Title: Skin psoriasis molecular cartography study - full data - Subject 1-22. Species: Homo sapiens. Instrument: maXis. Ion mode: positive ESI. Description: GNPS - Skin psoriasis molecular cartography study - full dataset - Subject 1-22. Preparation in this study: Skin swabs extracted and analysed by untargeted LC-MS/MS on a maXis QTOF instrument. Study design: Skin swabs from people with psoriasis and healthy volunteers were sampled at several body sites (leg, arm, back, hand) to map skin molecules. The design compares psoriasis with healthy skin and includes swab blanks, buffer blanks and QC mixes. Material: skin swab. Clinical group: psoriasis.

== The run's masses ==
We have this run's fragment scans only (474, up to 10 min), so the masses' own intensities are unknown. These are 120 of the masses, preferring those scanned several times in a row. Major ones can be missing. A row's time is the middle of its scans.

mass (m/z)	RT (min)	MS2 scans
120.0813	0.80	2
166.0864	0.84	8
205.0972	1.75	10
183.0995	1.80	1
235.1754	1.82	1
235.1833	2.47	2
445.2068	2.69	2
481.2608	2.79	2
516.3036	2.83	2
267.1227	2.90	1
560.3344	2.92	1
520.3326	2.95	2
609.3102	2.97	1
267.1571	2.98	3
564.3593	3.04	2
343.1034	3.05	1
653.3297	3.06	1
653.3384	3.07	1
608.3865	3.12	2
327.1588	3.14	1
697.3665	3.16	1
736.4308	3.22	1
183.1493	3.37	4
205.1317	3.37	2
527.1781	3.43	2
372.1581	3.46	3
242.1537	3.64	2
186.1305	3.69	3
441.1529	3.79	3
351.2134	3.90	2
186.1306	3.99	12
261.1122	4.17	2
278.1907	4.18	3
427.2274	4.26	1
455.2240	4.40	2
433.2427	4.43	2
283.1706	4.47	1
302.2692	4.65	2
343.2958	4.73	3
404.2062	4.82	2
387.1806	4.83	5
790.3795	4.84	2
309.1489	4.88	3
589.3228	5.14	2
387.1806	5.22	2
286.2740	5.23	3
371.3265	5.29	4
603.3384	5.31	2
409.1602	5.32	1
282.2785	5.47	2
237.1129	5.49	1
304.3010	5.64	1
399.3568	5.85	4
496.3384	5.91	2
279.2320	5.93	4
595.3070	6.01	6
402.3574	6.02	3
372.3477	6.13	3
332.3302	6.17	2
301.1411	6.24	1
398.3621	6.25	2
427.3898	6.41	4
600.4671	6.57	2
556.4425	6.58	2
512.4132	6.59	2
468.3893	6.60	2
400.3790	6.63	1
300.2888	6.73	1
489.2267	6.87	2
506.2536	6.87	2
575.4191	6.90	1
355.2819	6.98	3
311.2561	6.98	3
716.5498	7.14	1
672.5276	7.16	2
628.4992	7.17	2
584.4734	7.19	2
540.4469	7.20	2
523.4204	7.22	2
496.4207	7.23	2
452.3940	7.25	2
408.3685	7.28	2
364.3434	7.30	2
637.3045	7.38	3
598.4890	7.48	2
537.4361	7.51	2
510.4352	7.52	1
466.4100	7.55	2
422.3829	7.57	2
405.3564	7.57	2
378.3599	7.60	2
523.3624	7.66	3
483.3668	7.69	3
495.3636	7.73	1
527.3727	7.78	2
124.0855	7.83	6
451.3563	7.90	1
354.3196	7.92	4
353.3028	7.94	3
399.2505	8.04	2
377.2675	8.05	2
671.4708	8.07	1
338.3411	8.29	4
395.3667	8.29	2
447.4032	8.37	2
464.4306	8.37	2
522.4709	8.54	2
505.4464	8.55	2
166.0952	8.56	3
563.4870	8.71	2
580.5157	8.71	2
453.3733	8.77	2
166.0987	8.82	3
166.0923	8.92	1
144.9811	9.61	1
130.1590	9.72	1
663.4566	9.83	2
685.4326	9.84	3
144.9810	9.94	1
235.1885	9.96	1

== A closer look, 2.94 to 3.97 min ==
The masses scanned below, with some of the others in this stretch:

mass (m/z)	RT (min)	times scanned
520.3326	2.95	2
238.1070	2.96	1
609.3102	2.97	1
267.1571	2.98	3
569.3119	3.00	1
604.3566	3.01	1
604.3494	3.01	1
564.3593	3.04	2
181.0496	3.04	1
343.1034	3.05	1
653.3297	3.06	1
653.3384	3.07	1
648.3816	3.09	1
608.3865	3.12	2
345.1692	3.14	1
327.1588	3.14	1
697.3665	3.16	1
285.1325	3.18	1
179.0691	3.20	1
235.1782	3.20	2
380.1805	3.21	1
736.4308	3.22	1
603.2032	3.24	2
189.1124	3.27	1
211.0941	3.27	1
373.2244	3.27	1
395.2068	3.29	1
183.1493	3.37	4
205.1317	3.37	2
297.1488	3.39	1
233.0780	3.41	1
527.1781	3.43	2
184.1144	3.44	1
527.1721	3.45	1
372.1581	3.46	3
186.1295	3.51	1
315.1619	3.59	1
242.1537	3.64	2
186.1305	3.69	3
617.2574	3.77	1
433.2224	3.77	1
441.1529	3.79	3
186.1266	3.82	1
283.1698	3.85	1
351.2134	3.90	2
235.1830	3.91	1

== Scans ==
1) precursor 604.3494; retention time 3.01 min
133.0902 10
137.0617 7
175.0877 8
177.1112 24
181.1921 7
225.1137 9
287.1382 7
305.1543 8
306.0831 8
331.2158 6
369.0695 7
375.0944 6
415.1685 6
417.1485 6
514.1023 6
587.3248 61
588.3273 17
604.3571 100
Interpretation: Tentative composition C26H54NO14+. This scan alone may not settle the call. Estimated probability 0.54.
Peak assignments: 177.1112 = C8H17O4+ | 225.1137 = C12H17O4+ | 287.1382 = C13H21NO6+• | 305.1543 = C21H21O2+ | 306.0831 = C11H16NO9+ | 587.3248 = C26H51O14+ loss of NH3 | 604.3571 = C26H54NO14+ precursor

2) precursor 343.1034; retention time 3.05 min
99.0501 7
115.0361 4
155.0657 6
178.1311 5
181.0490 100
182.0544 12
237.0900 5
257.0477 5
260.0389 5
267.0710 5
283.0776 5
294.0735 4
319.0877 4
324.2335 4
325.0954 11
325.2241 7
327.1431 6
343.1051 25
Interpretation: The ion is C15H19O9+. This scan alone may not settle the call. Estimated probability 0.95.
Candidates for C15H20O10 [M+H-H2O]+, with the chance of each: COc1cc(C(=O)OCC2OC(O)C(O)C(O)C2O)cc(OC)c1O, p=0.27 | Benzoic acid + 1O, 2MeO, O-Hex, COc1cc(C(=O)OC2OC(CO)C(O)C(O)C2O)cc(OC)c1O, p=0.06 | not listed, p=0.67
Peak assignments: 181.0490 = C9H9O4+ | 267.0710 = C9H15O9+ loss of C6H4 | 343.1051 = C15H19O9+ precursor

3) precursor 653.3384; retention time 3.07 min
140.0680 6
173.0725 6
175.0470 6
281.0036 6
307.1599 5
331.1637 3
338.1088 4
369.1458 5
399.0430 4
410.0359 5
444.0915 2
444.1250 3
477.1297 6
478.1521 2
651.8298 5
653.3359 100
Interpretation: Tentative composition C28H54NaO15+. Another ion of the same compound would help confirm this.

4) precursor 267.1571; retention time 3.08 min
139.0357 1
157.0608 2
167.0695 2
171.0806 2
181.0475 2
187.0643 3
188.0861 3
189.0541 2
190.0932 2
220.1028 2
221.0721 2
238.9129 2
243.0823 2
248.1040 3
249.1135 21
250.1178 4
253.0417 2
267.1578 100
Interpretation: The ion is C15H23O4+. This scan alone may not settle the call.

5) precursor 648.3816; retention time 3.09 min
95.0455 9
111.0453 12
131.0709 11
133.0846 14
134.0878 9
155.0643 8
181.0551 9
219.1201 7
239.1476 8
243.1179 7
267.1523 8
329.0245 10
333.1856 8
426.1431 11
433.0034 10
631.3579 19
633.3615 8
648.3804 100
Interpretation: Tentative composition C28H58NO15+. This scan alone may not settle the call.

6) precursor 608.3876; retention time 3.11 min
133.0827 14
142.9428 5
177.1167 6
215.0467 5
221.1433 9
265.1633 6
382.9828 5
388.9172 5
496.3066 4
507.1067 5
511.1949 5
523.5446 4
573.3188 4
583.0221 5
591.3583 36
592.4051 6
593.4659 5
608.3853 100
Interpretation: [M+NH4]+ of C26H54O14; a weak lead is HO-PEG13-OH, OCCOCCOCCOCCOCCOCCOCCOCCOCCOCCOCCOCCOCCO or something close to it.

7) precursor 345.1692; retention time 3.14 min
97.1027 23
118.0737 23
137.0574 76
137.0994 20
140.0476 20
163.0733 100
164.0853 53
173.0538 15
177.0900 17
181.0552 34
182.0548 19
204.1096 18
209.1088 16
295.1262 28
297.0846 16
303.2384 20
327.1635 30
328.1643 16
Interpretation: The ion is C20H25O5+. This scan alone may not settle the call. Much of the strong signal is not assigned to this ion.

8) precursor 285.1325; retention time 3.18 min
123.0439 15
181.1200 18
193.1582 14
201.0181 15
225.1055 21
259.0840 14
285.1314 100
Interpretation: Tentative composition C12H22NaO6+. Another ion of the same compound would help confirm this.

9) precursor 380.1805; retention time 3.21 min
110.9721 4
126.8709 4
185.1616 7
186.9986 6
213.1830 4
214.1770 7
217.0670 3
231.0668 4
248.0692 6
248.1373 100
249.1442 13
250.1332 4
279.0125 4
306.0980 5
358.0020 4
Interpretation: [M+H]+ of C18H25N3O6; best candidate, uncertain: CCCCCC(=O)Cc1cnc2ccn(C3OC(CO)C(O)C3O)c(=O)n12. This scan alone may not settle the call. Estimated probability 0.56.
Candidates for C18H25N3O6 [M+H]+, with the chance of each: CCCCCC(=O)Cc1cnc2ccn(C3OC(CO)C(O)C3O)c(=O)n12, p=0.56 | not listed, p=0.44
Peak assignments: 186.9986 = C5H3N2O6+ | 248.0692 = C16H10NO2+ | 248.1373 = C13H18N3O2+ | 249.1442 = C10H21N2O5+ | 250.1332 = C16H16N3+ | 306.0980 = C15H16NO6+ loss of C3H10N2

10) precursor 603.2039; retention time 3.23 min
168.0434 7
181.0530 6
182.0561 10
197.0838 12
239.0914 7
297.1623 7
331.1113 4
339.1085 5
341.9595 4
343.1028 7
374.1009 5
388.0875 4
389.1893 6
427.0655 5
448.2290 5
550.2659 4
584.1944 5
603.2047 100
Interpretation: Likely formula C28H36O13 ([M+Na]+, ion C28H36NaO13+). This scan alone may not settle the call. Estimated probability 0.73.
Peak assignments: 239.0914 = C12H15O5+ | 339.1085 = C16H19O8+ | 343.1028 = C15H19O9+ | 374.1009 = C19H18O8+• | 427.0655 = C19H16NaO10+ | 603.2047 = C28H36NaO13+ precursor

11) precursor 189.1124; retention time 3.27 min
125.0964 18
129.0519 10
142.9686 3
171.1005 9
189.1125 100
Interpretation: Likely formula C9H16O4 ([M+H]+, ion C9H17O4+). Estimated probability 0.89.
Candidates for C9H16O4 [M+H]+, with the chance of each: CCC12CC(CC(C)C)(OO1)OO2, p=0.06 | Azelaic acid, O=C(O)CCCCCCCC(=O)O, p=0.04 | not listed, p=0.90
Peak assignments: 125.0964 = C8H13O+ loss of CH2O2 + H2O | 171.1005 = C9H15O3+ loss of H2O | 189.1125 = C9H17O4+ precursor

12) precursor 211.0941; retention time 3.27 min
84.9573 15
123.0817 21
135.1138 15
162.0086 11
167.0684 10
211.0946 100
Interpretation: Comes out with scan 11, and together they fit one molecule, C9H16O4, as [M+H]+ there and [M+Na]+ here. The ion is then C9H16NaO4+.

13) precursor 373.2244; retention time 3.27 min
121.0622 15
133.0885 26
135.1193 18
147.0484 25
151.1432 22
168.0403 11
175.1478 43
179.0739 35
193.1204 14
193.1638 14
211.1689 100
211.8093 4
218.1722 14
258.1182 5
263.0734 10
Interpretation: The ion is C19H33O7+. This scan alone may not settle the call.

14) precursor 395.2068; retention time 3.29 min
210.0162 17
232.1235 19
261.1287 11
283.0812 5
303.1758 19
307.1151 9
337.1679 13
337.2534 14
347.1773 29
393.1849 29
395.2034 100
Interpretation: Tentative composition C19H32NaO7+. Another ion of the same compound would help confirm this.

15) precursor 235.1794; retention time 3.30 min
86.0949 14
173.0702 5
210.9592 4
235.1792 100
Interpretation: Tentative composition C14H23N2O+. This scan alone may not settle the call.

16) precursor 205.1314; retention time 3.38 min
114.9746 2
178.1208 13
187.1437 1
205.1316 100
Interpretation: The ion is C10H18N2NaO+. This scan alone may not settle the call. Estimated probability 0.91.
Peak assignments: 178.1208 = C9H17NNaO+ loss of HCN | 205.1316 = C10H18N2NaO+ precursor

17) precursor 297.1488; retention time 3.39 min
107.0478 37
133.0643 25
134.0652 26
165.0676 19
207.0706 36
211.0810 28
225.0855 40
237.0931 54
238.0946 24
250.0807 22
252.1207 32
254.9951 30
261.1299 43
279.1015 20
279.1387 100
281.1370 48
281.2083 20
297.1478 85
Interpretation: Likely formula C19H20O3 ([M+H]+, ion C19H21O3+). Much of the strong signal is not assigned to this ion.

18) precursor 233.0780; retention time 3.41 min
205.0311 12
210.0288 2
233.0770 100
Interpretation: Tentative composition C11H14NaO4+. This scan alone may not settle the call.

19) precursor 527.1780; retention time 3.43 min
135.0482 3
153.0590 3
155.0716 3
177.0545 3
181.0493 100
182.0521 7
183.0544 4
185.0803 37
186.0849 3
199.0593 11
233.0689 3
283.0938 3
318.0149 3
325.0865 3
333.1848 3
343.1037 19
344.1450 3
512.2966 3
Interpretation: [M+H]+ of C24H30O13; a weak lead is COc1cc(C(=O)OCC2OC(Oc3cc(OC)c(OC)c(OC)c3)C(O)C(O)C2O)cc(OC)c1O or something close to it. Estimated probability 0.52.
Candidates for C24H30O13 [M+H]+, with the chance of each: COc1cc(C(=O)OCC2OC(Oc3cc(OC)c(OC)c(OC)c3)C(O)C(O)C2O)cc(OC)c1O, p=0.12 | COc1cc(OC)c(OC2OC(COC(=O)c3cc(OC)c(O)c(OC)c3)C(O)C(O)C2O)c(OC)c1 (in silico), p=0.04 | not listed, p=0.84
Peak assignments: 181.0493 = C9H9O4+ | 185.0803 = C9H13O4+ | 199.0593 = C9H11O5+ | 343.1037 = C15H19O9+

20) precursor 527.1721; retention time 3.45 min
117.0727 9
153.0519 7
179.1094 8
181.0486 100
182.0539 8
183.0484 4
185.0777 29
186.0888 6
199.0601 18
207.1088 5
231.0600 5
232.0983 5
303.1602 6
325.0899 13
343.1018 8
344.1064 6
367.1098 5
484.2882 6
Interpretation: Likely formula C24H30O13 ([M+H]+, ion C24H31O13+). This scan alone may not settle the call. Estimated probability 0.75.
Candidates for C24H30O13 [M+H]+, with the chance of each: COc1cc(C(=O)OCC2OC(Oc3cc(OC)c(OC)c(OC)c3)C(O)C(O)C2O)cc(OC)c1O, p=0.16 | not listed, p=0.84
Peak assignments: 181.0486 = C9H9O4+ | 183.0484 = C5H11O7+ | 199.0601 = C9H11O5+ | 303.1602 = C18H23O4+ | 325.0899 = C15H17O8+ | 343.1018 = C15H19O9+

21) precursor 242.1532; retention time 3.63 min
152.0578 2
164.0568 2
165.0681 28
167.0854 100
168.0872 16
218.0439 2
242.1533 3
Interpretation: Tentative composition C16H20NO+. This scan alone may not settle the call. Estimated probability 0.84.
Peak assignments: 167.0854 = C13H11+ loss of C3H9NO | 242.1533 = C16H20NO+ precursor

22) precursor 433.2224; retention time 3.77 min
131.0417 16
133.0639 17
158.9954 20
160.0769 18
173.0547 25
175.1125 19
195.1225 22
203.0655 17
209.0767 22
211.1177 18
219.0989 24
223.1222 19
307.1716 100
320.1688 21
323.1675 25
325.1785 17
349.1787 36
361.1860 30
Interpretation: The ion is C24H33O7+. This scan alone may not settle the call. Much of the strong signal is not assigned to this ion.

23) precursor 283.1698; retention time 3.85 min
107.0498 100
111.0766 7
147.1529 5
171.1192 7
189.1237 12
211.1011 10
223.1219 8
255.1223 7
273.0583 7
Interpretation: Tentative composition C19H23O2+. Estimated probability 0.74.
Peak assignments: 107.0498 = C7H7O+

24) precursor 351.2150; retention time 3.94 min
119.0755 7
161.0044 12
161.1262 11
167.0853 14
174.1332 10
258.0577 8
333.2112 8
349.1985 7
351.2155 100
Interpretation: Tentative composition C20H31O5+. This scan alone may not settle the call.

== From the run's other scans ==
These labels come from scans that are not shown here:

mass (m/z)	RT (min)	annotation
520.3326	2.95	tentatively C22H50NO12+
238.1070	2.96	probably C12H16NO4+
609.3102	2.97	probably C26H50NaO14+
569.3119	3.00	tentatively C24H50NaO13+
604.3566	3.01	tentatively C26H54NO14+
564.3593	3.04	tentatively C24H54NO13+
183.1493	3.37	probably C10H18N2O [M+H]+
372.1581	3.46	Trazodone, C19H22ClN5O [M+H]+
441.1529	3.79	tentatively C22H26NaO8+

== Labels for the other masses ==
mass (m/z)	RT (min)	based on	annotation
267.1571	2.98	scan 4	probably C15H23O4+
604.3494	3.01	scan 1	tentatively C26H54NO14+
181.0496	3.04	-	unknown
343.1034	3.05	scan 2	probably C15H19O9+
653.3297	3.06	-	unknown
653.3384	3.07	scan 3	tentatively C28H54NaO15+
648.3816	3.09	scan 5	tentatively C28H58NO15+
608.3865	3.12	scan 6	tentatively HO-PEG13-OH or an isomer, C26H54O14 [M+NH4]+, usually a lab contaminant
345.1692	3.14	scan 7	probably C20H25O5+ (the spectrum may be mixed)
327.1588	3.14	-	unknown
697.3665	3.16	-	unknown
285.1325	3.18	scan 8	tentatively C12H22NaO6+
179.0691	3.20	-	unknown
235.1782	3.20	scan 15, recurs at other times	tentatively C14H23N2O+ (perhaps background, or a peak's tail)
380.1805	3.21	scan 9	tentatively CCCCCC(=O)Cc1cnc2ccn(C3OC(CO)C(O)C3O)c(=O)n12, C18H25N3O6 [M+H]+
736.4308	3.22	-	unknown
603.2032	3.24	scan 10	probably C28H36O13 [M+Na]+
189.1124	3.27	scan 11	probably C9H16O4 [M+H]+
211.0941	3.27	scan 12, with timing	probably [M+Na]+ of the molecule that gives 189.1124 (C9H16O4)
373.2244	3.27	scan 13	probably C19H33O7+
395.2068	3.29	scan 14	tentatively C19H32NaO7+
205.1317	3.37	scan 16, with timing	probably [M+Na]+ of the molecule that gives 183.1493 (C10H18N2O)
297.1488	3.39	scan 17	probably C19H20O3 [M+H]+ (the spectrum may be mixed)
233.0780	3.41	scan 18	tentatively C11H14NaO4+
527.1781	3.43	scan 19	tentatively COc1cc(C(=O)OCC2OC(Oc3cc(OC)c(OC)c(OC)c3)C(O)C(O)C2O)cc(OC)c1O or an isomer, C24H30O13 [M+H]+
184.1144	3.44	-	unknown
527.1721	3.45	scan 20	probably C24H30O13 [M+H]+
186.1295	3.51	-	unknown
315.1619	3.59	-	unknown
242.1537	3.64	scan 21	tentatively C16H20NO+
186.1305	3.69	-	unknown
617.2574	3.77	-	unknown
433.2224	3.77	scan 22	probably C24H33O7+ (the spectrum may be mixed)
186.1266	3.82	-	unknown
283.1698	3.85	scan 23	tentatively C19H23O2+
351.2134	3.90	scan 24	tentatively C20H31O5+
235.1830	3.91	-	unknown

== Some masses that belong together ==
- At 3.27 min, 2 masses probably come from one molecule, C9H16O4: 189.1124 [M+H]+ and 211.0941 [M+Na]+.
- At 3.37 min, 2 masses probably come from one molecule, C10H18N2O: 183.1493 [M+H]+ and 205.1317 [M+Na]+.